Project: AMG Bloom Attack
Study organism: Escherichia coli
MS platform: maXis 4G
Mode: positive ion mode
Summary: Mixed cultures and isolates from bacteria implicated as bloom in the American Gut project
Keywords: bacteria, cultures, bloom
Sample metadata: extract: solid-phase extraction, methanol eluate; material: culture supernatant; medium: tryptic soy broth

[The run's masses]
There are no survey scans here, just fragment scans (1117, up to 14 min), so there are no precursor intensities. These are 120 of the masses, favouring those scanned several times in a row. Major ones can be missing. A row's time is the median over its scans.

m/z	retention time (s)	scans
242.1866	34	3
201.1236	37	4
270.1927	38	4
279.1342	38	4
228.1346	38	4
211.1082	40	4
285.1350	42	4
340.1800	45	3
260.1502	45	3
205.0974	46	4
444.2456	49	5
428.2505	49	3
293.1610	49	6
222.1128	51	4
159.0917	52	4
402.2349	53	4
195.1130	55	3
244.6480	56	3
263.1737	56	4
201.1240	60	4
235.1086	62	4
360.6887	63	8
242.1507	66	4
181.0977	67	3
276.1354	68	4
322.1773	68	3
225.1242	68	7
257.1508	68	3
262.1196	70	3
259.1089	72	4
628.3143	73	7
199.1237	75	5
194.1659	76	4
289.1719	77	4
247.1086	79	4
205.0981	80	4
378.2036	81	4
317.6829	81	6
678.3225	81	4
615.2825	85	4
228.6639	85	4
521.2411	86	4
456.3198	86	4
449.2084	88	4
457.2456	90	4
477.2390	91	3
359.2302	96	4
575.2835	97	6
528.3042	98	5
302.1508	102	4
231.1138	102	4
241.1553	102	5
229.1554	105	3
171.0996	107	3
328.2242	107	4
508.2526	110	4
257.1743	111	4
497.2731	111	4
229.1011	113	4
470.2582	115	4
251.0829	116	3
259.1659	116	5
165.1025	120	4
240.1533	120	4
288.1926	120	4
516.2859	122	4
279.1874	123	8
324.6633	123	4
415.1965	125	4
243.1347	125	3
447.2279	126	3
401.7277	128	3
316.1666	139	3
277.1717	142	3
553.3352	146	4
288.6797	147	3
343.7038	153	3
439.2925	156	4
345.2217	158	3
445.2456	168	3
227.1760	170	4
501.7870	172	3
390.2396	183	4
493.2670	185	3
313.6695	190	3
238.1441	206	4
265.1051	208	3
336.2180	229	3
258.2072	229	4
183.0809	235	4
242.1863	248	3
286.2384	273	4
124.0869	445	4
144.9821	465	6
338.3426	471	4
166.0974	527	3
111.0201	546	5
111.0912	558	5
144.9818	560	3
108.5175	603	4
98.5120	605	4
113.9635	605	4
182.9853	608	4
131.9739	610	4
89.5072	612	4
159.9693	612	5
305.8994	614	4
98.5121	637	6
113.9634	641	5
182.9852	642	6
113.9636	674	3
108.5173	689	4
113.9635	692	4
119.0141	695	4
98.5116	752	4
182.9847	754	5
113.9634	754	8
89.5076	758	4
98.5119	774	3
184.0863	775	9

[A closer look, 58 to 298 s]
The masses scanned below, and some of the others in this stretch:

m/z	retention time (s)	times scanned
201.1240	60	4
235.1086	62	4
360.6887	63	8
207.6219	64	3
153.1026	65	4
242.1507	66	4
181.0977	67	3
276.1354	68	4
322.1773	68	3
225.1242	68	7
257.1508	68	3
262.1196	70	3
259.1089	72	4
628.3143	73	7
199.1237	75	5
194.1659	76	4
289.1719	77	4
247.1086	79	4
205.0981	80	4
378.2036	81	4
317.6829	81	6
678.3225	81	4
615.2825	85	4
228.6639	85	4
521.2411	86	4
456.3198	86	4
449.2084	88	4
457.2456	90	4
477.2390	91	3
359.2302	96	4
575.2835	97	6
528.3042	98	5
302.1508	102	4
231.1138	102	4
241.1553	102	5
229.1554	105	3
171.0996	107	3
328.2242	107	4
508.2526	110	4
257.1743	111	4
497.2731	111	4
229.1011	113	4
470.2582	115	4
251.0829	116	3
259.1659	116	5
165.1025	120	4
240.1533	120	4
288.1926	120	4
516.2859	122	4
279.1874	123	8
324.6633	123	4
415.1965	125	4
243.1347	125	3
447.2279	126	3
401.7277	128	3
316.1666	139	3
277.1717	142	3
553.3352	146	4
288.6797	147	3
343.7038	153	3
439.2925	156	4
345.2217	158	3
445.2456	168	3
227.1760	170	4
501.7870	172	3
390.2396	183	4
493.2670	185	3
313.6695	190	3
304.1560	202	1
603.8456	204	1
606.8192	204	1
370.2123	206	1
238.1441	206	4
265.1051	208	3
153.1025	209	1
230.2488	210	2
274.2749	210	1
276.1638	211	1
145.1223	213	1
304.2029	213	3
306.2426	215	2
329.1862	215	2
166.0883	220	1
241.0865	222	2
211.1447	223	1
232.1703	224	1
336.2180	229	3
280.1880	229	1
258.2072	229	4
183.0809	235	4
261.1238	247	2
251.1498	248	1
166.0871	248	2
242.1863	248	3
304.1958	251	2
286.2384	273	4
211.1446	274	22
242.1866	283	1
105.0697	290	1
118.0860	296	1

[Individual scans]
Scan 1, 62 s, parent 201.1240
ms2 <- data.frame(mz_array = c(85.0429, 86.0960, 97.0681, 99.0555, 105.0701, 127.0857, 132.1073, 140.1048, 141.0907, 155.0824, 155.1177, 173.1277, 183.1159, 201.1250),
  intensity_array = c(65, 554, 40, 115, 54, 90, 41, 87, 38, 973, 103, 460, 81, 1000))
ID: Likely formula C9H16N2O3 ([M+H]+, ion C9H17N2O3+).
Peaks: 86.0960 = C5H12N+; 99.0555 = C4H7N2O+; 105.0701 = C8H9+; 127.0857 = C6H11N2O+; 155.0824 = C7H11N2O2+; 155.1177 = C8H15N2O+; 173.1277 = C8H17N2O2+; 201.1250 = C9H17N2O3+ precursor
Structure candidates for C9H16N2O3 [M+H]+, most likely first: CC(C)CC1N=C(O)C(CO)N=C1O, p=0.32; Cyclo-(Ile-Ser), CCC(C)C1NC(=O)C(CO)NC1=O, p=0.15; 1,3-diethyl-6-(hydroxymethyl)piperazine-2,5-dione, CCC1NC(=O)C(CO)N(CC)C1=O, p=0.06; something else, p=0.47

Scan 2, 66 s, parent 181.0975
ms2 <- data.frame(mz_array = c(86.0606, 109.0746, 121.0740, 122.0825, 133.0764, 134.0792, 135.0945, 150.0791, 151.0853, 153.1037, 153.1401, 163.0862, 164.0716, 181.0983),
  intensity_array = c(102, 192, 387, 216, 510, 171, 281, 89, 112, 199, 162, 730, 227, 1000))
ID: Composition C9H13N2O2+; not identified further.
Peaks: 86.0606 = C4H8NO+; 109.0746 = C6H9N2+; 133.0764 = C8H9N2+; 151.0853 = C8H11N2O+; 153.1037 = C8H13N2O+; 163.0862 = C9H11N2O+; 164.0716 = C9H10NO2+; 181.0983 = C9H13N2O2+ precursor

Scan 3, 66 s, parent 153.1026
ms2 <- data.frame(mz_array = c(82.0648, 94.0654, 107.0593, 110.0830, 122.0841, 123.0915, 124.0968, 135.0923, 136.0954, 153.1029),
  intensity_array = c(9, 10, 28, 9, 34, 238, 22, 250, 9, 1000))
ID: Composition C8H13N2O+; not identified further.
Peaks: 107.0593 = C6H7N2+; 123.0915 = C7H11N2+; 135.0923 = C8H11N2+; 153.1029 = C8H13N2O+ precursor

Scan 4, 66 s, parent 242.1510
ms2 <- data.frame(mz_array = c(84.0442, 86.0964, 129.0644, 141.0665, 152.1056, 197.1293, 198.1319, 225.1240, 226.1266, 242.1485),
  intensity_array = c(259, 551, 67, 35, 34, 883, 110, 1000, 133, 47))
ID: Tentatively CC(C)CC1NC(=O)C(CCC(N)=O)NC1=O or a related isomer (C11H19N3O3, [M+H]+).
Peaks: 84.0442 = C4H6NO+; 86.0964 = C5H12N+; 129.0644 = C5H9N2O2+; 197.1293 = C10H17N2O2+; 225.1240 = C11H17N2O3+; 242.1485 = C11H20N3O3+ precursor

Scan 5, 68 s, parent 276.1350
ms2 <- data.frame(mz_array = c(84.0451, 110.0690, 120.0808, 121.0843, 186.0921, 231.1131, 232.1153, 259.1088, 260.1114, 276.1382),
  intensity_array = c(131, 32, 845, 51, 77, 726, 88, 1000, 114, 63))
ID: Composition C14H18N3O3+; not identified further. Likely class: Carboxylic acids and derivatives.
Peaks: 84.0451 = C4H6NO+; 120.0808 = C8H10N+; 186.0921 = C12H12NO+; 231.1131 = C13H15N2O2+; 259.1088 = C14H15N2O3+

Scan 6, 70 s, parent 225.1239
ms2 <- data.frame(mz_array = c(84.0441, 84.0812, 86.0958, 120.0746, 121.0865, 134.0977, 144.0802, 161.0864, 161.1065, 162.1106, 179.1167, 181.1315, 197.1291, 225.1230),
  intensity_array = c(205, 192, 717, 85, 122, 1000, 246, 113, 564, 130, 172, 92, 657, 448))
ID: Elutes with scan 4, and together they fit one molecule, C11H19N3O3, as [M+H]+ there and [M+H-NH3]+ here. That would make the ion C11H17N2O3+.
Peaks: 84.0441 = C4H6NO+; 84.0812 = C5H10N+; 86.0958 = C5H12N+; 121.0865 = C5H13O3+; 134.0977 = C9H12N+; 144.0802 = C10H10N+; 161.1065 = C10H13N2+; 179.1167 = C10H15N2O+; 181.1315 = C10H17N2O+; 197.1291 = C10H17N2O2+; 225.1230 = C11H17N2O3+ precursor
Structure candidates for C11H18N2O4 [M+H-H2O]+, most likely first: Pyroglutamylleucine, CC(C)CC(NC(=O)C1CCC(=O)N1)C(=O)O, p=0.17; CC(C)CC1NC(=O)C(CCC(=O)O)NC1=O, p=0.06; 3-(5-butan-2-yl-3,6-dioxopiperazin-2-yl)propanoic acid, CCC(C)C1NC(=O)C(CCC(=O)O)NC1=O, p=0.04; something else, p=0.73

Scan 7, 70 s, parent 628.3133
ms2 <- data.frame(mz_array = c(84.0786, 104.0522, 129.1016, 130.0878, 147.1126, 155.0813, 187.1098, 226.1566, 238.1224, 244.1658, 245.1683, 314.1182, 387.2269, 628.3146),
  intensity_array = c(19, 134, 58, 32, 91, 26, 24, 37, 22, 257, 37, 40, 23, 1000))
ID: Likely formula C27H45N7O8S ([M+H]+, ion C27H46N7O8S+). Likely class: Polypeptides.
Peaks: 104.0522 = C4H10NS+; 129.1016 = C6H13N2O+; 147.1126 = C6H15N2O2+; 155.0813 = C7H11N2O2+; 244.1658 = C11H22N3O3+; 628.3146 = C27H46N7O8S+ precursor
Structure candidates for C27H45N7O8S [M+H]+, most likely first: CSCCC(NC(=O)C(C)NC(=O)C1CCC(=O)N1)C(=O)NC(C)C(=O)N1CCCC1C(=O)NC(CCCCN)C(=O)O (in silico), p=0.20; something else, p=0.80

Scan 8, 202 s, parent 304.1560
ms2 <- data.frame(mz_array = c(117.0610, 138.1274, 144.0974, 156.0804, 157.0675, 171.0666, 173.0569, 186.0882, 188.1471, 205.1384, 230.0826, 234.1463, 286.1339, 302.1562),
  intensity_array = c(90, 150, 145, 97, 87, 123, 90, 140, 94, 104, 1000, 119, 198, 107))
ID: Composition C17H22NO4+; not identified further. This scan alone may not settle the call.
Peaks: 138.1274 = C9H16N+; 156.0804 = C11H10N+; 171.0666 = C8H11O4+; 230.0826 = C13H12NO3+; 234.1463 = C14H20NO2+

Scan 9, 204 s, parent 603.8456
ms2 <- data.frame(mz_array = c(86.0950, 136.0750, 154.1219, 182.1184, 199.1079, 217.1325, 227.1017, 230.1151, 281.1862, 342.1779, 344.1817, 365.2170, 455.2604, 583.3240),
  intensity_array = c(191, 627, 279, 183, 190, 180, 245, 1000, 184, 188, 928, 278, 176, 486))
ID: Fragments with one fitting formula: 86.0950 C5H12N+. Possible markers: 86.0950 (leucine or isoleucine immonium). No formula scored well. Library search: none.

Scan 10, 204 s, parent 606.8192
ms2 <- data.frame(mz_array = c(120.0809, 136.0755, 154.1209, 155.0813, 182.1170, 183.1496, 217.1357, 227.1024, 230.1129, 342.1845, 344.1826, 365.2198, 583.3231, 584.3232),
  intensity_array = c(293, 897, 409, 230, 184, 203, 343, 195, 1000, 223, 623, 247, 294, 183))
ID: Fragments with one fitting formula: 120.0809 C8H10N+. Possible markers: 120.0809 (phenylalanine immonium). No formula scored well. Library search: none.

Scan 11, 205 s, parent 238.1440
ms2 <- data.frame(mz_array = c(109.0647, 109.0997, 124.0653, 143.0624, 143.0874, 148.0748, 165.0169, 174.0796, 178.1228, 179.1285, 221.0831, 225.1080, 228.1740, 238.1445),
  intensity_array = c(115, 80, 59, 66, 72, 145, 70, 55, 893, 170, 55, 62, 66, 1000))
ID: Likely formula C13H19NO3 ([M+H]+, ion C13H20NO3+).
Peaks: 109.0647 = C7H9O+; 109.0997 = C8H13+; 148.0748 = C9H10NO+; 178.1228 = C11H16NO+; 238.1445 = C13H20NO3+ precursor

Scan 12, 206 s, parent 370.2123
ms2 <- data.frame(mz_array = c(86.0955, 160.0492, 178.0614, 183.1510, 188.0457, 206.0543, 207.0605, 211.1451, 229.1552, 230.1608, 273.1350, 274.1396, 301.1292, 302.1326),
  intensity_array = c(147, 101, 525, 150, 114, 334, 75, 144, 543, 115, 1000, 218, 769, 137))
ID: Ion formula probably C21H28N3O3+. Another ion of the same compound would help confirm this.
Peaks: 86.0955 = C5H12N+; 160.0492 = C8H6N3O+; 178.0614 = C8H8N3O2+; 188.0457 = C9H6N3O2+; 206.0543 = C9H8N3O3+; 211.1451 = C11H19N2O2+; 229.1552 = C11H21N2O3+

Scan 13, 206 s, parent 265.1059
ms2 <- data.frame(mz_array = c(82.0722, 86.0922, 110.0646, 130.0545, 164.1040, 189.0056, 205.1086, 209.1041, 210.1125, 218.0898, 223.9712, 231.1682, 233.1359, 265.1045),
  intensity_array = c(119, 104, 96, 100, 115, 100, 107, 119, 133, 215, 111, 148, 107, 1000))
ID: Ion formula probably C12H18NaO5+. Another ion of the same compound would help confirm this.

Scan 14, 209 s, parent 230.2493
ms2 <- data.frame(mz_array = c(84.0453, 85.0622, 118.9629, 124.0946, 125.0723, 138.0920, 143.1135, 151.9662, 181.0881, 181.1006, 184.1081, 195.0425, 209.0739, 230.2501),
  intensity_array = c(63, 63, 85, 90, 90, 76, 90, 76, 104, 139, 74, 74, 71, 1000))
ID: Ion formula probably C14H32NO+. This scan alone may not settle the call.

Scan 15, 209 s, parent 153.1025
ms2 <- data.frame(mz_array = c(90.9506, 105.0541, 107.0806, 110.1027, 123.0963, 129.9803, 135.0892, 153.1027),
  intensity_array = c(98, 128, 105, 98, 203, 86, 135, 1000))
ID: Composition C8H13N2O+; not identified further. This scan alone may not settle the call.

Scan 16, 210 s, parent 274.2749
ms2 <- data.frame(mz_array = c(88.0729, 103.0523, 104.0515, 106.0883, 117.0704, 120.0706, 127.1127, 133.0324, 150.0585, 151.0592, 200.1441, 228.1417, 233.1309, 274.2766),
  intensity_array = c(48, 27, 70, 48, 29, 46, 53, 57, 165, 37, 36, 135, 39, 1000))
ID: Ion formula probably C16H36NO2+.

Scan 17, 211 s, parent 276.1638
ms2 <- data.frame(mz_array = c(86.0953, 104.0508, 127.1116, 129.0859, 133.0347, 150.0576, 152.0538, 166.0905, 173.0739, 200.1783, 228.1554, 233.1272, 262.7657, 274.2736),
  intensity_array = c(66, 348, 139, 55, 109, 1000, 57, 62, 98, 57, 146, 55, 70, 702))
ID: [M+H]+ of C13H25NO3S, probably Met-C8:0, CCCCCCCC(=O)NC(CCSC)C(=O)O. Likely class: Carboxylic acids and derivatives.
Peaks: 86.0953 = C5H12N+; 104.0508 = C7H6N+; 127.1116 = C8H15O+ (*C(=O)CCCCCCC); 150.0576 = C5H12NO2S+ (*NC(CCSC)C(=O)O); 166.0905 = C6H16NO2S+
Structure candidates for C13H25NO3S [M+H]+, most likely first: Met-C8:0, CCCCCCCC(=O)NC(CCSC)C(=O)O, p=0.74; something else, p=0.26

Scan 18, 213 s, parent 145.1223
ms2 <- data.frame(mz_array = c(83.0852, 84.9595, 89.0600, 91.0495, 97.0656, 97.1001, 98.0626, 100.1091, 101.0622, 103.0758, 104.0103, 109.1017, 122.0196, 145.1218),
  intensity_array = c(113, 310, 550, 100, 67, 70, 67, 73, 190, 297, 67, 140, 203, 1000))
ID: Composition C8H17O2+; not identified further. This scan alone may not settle the call.

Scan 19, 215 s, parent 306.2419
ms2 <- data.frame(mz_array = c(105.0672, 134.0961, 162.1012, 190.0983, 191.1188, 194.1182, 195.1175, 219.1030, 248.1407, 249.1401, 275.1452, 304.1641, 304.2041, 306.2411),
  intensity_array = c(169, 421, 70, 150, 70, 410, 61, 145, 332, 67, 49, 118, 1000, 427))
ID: Composition C19H32NO2+; not identified further. Much of the strong signal is not assigned to this ion.

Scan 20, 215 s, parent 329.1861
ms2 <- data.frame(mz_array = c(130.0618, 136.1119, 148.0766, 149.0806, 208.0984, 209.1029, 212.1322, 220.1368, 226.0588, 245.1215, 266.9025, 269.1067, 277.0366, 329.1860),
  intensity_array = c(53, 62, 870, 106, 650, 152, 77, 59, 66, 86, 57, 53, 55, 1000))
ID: Ion formula probably C19H25N2O3+.
Peaks: 136.1119 = C9H14N+; 148.0766 = C9H10NO+; 208.0984 = C11H14NO3+; 329.1860 = C19H25N2O3+ precursor

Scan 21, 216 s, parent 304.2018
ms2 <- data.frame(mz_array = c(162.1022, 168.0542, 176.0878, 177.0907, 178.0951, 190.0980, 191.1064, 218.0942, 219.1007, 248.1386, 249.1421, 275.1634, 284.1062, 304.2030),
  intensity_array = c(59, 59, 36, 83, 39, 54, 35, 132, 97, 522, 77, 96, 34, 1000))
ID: Likely formula C17H25N3O2 ([M+H]+, ion C17H26N3O2+). This scan alone may not settle the call.
Peaks: 162.1022 = C9H12N3+; 177.0907 = C11H13O2+; 190.0980 = C10H12N3O+; 191.1064 = C12H15O2+; 218.0942 = C11H12N3O2+; 248.1386 = C13H18N3O2+; 304.2030 = C17H26N3O2+ precursor

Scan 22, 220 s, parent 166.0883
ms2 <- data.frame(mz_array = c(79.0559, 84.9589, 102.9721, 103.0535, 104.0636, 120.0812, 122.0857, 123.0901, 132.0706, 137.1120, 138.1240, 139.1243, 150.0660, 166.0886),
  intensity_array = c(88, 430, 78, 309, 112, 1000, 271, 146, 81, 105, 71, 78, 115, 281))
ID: Fragments with one fitting formula: 120.0812 C8H10N+. Possible markers: 120.0812 (phenylalanine immonium). No formula scored well. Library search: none.

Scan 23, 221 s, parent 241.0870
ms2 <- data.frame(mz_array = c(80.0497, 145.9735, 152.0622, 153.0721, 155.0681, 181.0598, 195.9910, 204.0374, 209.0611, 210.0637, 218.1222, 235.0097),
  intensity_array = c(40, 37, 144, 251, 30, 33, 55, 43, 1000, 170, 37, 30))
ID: Likely formula C15H12O3 ([M+H]+, ion C15H13O3+). This scan alone may not settle the call.
Peaks: 209.0611 = C14H9O2+
Structure candidates for C15H12O3 [M+H]+, most likely first: Methyl 2-benzoylbenzoate, COC(=O)c1ccccc1C(=O)c1ccccc1, p=0.28; something else, p=0.72

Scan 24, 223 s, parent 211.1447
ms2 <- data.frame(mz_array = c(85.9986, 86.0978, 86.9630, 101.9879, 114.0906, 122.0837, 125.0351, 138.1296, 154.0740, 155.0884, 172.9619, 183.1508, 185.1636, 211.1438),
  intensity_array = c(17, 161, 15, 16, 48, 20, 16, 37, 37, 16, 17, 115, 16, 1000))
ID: Tentatively Cyclo(proline-leucine), CC(C)CC1NC(=O)C2CCCN2C1=O or a related isomer (C11H18N2O2, [M+H]+). Likely class: Carboxylic acids and derivatives.
Peaks: 86.0978 = C5H12N+; 114.0906 = C6H12NO+; 125.0351 = C5H5N2O2+; 183.1508 = C10H19N2O+; 211.1438 = C11H19N2O2+ precursor

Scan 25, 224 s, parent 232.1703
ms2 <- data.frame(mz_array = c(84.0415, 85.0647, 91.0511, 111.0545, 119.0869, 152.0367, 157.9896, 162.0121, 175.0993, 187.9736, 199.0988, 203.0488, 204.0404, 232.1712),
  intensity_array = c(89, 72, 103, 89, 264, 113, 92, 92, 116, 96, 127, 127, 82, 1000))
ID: Ion formula probably C15H22NO+. This scan alone may not settle the call.

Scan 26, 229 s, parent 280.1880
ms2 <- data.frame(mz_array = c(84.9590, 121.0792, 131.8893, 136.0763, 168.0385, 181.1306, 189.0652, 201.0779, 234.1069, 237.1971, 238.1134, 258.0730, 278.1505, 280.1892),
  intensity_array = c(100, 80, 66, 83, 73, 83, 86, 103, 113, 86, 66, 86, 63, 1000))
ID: Composition C14H27NNaO3+; not identified further. Another ion of the same compound would help confirm this.

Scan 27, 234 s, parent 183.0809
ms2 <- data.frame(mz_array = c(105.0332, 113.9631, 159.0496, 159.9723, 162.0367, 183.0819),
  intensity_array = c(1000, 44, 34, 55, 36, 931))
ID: Tentatively Benzophenone, O=C(c1ccccc1)c1ccccc1 (C13H10O, [M+H]+). This scan alone may not settle the call.
Peaks: 105.0332 = C7H5O+; 183.0819 = C13H11O+ precursor
Structure candidates for C13H10O [M+H]+, most likely first: Benzophenone, O=C(c1ccccc1)c1ccccc1, p=0.53; something else, p=0.47

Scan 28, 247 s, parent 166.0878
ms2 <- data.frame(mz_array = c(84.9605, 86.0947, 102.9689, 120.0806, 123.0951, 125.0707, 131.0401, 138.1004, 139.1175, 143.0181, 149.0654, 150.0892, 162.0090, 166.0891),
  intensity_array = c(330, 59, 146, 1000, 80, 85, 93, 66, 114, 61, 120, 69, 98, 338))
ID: Likely formula C9H11NO2 ([M+H]+, ion C9H12NO2+). This scan alone may not settle the call.
Peaks: 120.0806 = C8H10N+

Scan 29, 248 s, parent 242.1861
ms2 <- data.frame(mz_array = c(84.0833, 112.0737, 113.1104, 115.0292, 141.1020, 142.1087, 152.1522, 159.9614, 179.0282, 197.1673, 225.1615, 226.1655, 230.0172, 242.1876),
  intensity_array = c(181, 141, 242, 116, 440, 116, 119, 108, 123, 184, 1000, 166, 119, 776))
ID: Likely formula C12H23N3O2 ([M+H]+, ion C12H24N3O2+). This scan alone may not settle the call.
Peaks: 141.1020 = C7H13N2O+; 225.1615 = C12H21N2O2+; 242.1876 = C12H24N3O2+ precursor

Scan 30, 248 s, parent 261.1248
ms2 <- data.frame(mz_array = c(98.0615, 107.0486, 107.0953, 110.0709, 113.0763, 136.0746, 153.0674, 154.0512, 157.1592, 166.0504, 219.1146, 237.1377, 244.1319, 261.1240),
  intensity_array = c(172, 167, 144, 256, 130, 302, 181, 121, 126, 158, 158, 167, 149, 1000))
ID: Tentatively cyclo(tyrosyl-prolyl), O=C1NC(Cc2ccc(O)cc2)C(=O)N2CCCC12 or a related isomer (C14H16N2O3, [M+H]+). This scan alone may not settle the call.
Peaks: 98.0615 = C5H8NO+; 107.0486 = C7H7O+; 136.0746 = C8H10NO+; 153.0674 = C7H9N2O2+; 154.0512 = C7H8NO3+; 166.0504 = C8H8NO3+; 219.1146 = C12H15N2O2+; 261.1240 = C14H17N2O3+ precursor

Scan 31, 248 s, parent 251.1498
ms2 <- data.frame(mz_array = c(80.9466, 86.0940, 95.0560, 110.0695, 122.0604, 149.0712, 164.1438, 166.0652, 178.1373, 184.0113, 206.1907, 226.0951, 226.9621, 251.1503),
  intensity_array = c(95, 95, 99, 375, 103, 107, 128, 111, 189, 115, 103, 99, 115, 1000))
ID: Ion formula probably C12H19N4O2+.

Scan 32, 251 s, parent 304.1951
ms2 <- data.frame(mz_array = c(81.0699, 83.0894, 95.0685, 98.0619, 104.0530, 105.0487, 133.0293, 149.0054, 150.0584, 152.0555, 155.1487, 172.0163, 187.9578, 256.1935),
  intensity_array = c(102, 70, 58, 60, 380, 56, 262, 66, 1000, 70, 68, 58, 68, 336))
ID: [M+H]+ of C15H29NO3S; probably 2-(decanoylamino)-4-methylsulfanylbutanoic acid, CCCCCCCCCC(=O)NC(CCSC)C(=O)O or a near isomer. Likely class: Carboxylic acids and derivatives.
Peaks: 81.0699 = C6H9+; 104.0530 = C4H10NS+; 150.0584 = C5H12NO2S+
Structure candidates for C15H29NO3S [M+H]+, most likely first: 2-(decanoylamino)-4-methylsulfanylbutanoic acid, CCCCCCCCCC(=O)NC(CCSC)C(=O)O, p=0.43; something else, p=0.57

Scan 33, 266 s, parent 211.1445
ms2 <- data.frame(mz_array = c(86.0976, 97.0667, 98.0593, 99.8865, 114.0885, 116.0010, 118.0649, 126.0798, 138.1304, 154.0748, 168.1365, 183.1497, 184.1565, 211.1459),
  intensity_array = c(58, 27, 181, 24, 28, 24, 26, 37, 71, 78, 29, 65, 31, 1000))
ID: Tentatively Cyclo(proline-leucine), CC(C)CC1NC(=O)C2CCCN2C1=O or a related isomer (C11H18N2O2, [M+H]+). Likely class: Carboxylic acids and derivatives.
Peaks: 86.0976 = C5H12N+; 98.0593 = C5H8NO+; 118.0649 = C8H8N+; 168.1365 = C10H18NO+; 183.1497 = C10H19N2O+; 211.1459 = C11H19N2O2+ precursor

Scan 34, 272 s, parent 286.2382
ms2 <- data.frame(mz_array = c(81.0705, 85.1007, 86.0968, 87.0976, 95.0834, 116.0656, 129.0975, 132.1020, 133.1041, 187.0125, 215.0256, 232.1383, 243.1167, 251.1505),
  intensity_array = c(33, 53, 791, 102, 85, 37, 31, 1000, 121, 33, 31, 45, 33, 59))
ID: Tentatively Leu-C10:0, CCCCCCCCCC(=O)NC(CC(C)C)C(=O)O or a related isomer (C16H31NO3, [M+H]+). This scan alone may not settle the call.
Peaks: 85.1007 = C6H13+; 86.0968 = C5H12N+; 132.1020 = C6H14NO2+
Structure candidates for C16H31NO3 [M+H]+, most likely first: Leu-C10:0, CCCCCCCCCC(=O)NC(CC(C)C)C(=O)O, p=0.25; 2-(decanoylamino)hexanoic acid, CCCCCCCCCC(=O)NC(CCCC)C(=O)O, p=0.13; 2-(decanoylamino)-3-methylpentanoic acid, CCCCCCCCCC(=O)NC(C(=O)O)C(C)CC (in silico), p=0.04; something else, p=0.58

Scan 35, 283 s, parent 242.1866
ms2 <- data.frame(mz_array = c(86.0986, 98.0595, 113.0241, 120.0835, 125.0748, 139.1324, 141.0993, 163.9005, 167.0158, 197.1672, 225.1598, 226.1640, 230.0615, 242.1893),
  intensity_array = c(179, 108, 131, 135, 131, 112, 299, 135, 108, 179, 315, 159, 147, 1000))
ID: Precursor loses NH3 to 225.1598. No formula scored well. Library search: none.

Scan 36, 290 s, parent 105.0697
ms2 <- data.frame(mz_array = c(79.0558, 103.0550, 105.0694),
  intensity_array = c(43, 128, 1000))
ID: Composition C8H9+; not identified further.

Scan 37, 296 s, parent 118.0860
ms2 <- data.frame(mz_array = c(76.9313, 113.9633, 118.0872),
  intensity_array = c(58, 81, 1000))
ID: Composition C5H12NO2+; not identified further. This scan alone may not settle the call.

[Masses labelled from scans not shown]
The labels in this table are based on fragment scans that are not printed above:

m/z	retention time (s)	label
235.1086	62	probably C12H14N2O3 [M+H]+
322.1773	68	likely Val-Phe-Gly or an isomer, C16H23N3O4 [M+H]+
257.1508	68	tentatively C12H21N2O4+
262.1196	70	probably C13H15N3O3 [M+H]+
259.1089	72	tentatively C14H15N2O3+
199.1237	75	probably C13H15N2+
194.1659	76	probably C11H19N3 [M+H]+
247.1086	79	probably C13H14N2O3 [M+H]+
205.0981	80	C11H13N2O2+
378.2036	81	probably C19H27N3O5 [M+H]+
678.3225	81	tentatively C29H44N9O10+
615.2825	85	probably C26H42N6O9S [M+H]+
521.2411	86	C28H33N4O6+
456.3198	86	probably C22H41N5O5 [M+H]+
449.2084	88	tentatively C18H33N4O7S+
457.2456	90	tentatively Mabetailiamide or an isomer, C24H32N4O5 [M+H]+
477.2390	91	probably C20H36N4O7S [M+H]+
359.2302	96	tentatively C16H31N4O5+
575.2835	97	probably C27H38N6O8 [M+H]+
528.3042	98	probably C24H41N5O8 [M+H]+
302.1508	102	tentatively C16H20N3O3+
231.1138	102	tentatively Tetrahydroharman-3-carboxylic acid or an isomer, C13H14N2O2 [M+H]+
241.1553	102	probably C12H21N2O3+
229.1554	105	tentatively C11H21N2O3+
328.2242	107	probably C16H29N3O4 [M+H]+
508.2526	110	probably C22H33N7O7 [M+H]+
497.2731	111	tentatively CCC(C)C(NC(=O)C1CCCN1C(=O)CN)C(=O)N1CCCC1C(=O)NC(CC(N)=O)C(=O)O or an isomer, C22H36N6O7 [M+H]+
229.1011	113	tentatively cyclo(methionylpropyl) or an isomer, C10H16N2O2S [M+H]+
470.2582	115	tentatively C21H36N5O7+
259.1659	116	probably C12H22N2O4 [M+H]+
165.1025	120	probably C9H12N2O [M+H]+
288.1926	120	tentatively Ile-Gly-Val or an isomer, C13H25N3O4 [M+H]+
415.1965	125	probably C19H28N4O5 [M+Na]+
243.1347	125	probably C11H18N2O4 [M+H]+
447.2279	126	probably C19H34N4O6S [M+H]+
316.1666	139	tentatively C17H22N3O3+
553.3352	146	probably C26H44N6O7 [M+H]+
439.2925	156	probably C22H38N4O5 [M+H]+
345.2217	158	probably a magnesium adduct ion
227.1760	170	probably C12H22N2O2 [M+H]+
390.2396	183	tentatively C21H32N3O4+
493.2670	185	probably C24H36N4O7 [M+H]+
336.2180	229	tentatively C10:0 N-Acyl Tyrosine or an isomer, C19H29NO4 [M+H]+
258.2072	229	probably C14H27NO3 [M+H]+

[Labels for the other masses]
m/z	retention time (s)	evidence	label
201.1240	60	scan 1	probably C9H16N2O3 [M+H]+
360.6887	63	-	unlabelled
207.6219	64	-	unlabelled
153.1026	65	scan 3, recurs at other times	C8H13N2O+ (perhaps background, or a peak's tail)
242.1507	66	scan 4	tentatively CC(C)CC1NC(=O)C(CCC(N)=O)NC1=O or an isomer, C11H19N3O3 [M+H]+
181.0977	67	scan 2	C9H13N2O2+
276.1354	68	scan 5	C14H18N3O3+
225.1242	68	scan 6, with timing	probably [M+H-NH3]+ of the molecule that gives 242.1507 (tentatively CC(C)CC1NC(=O)C(CCC(N)=O)NC1=O or an isomer)
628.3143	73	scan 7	probably C27H45N7O8S [M+H]+
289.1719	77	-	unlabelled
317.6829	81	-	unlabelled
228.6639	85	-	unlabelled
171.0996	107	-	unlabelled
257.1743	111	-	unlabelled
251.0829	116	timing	probably [M+Na]+ of the molecule that gives 229.1011 (tentatively cyclo(methionylpropyl) or an isomer)
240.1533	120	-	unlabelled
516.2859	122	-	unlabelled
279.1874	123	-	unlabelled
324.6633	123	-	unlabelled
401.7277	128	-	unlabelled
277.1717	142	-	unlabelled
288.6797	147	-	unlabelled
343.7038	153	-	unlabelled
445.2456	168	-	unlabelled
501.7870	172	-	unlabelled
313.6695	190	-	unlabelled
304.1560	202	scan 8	probably C17H22NO4+
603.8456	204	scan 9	unlabelled
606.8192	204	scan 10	unlabelled
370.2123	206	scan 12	tentatively C21H28N3O3+
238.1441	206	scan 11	probably C13H19NO3 [M+H]+
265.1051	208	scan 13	tentatively C12H18NaO5+
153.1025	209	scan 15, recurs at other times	probably C8H13N2O+ (perhaps background, or a peak's tail)
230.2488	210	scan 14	tentatively C14H32NO+
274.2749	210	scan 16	tentatively C16H36NO2+
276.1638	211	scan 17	likely Met-C8:0, C13H25NO3S [M+H]+
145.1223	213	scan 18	probably C8H17O2+
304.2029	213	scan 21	probably C17H25N3O2 [M+H]+
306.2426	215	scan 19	probably C19H32NO2+ (the spectrum may be mixed)
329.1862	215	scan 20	tentatively C19H25N2O3+
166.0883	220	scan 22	unlabelled
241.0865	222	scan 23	probably C15H12O3 [M+H]+
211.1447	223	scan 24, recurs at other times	tentatively Cyclo(proline-leucine) or an isomer, C11H18N2O2 [M+H]+ (perhaps background, or a peak's tail)
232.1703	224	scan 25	tentatively C15H22NO+
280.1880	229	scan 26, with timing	probably [M+Na]+ of the molecule that gives 258.2072 (C14H27NO3)
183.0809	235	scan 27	tentatively Benzophenone, C13H10O [M+H]+, usually a lab contaminant
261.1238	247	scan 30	tentatively cyclo(tyrosyl-prolyl) or an isomer, C14H16N2O3 [M+H]+
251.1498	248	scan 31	tentatively C12H19N4O2+
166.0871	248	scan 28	probably C9H11NO2 [M+H]+
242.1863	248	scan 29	probably C12H23N3O2 [M+H]+
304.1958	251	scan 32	likely 2-(decanoylamino)-4-methylsulfanylbutanoic acid or an isomer, C15H29NO3S [M+H]+
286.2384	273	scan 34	tentatively Leu-C10:0 or an isomer, C16H31NO3 [M+H]+
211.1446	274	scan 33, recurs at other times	tentatively Cyclo(proline-leucine) or an isomer, C11H18N2O2 [M+H]+ (perhaps background, or a peak's tail)
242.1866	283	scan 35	unlabelled
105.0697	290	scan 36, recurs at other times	probably C8H9+ (perhaps background, or a peak's tail)
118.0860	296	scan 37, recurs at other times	probably C5H12NO2+ (perhaps background, or a peak's tail)

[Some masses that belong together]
- At 66 s, 2 masses probably come from one molecule, tentatively CC(C)CC1NC(=O)C(CCC(N)=O)NC1=O or an isomer (C11H19N3O3): 242.1507 [M+H]+ and 225.1242 [M+H-NH3]+.
- At 113 s, 2 masses probably come from one molecule, tentatively cyclo(methionylpropyl) or an isomer (C10H16N2O2S): 229.1011 [M+H]+ and 251.0829 [M+Na]+.
- At 229 s, 2 masses probably come from one molecule, C14H27NO3: 258.2072 [M+H]+ and 280.1880 [M+Na]+.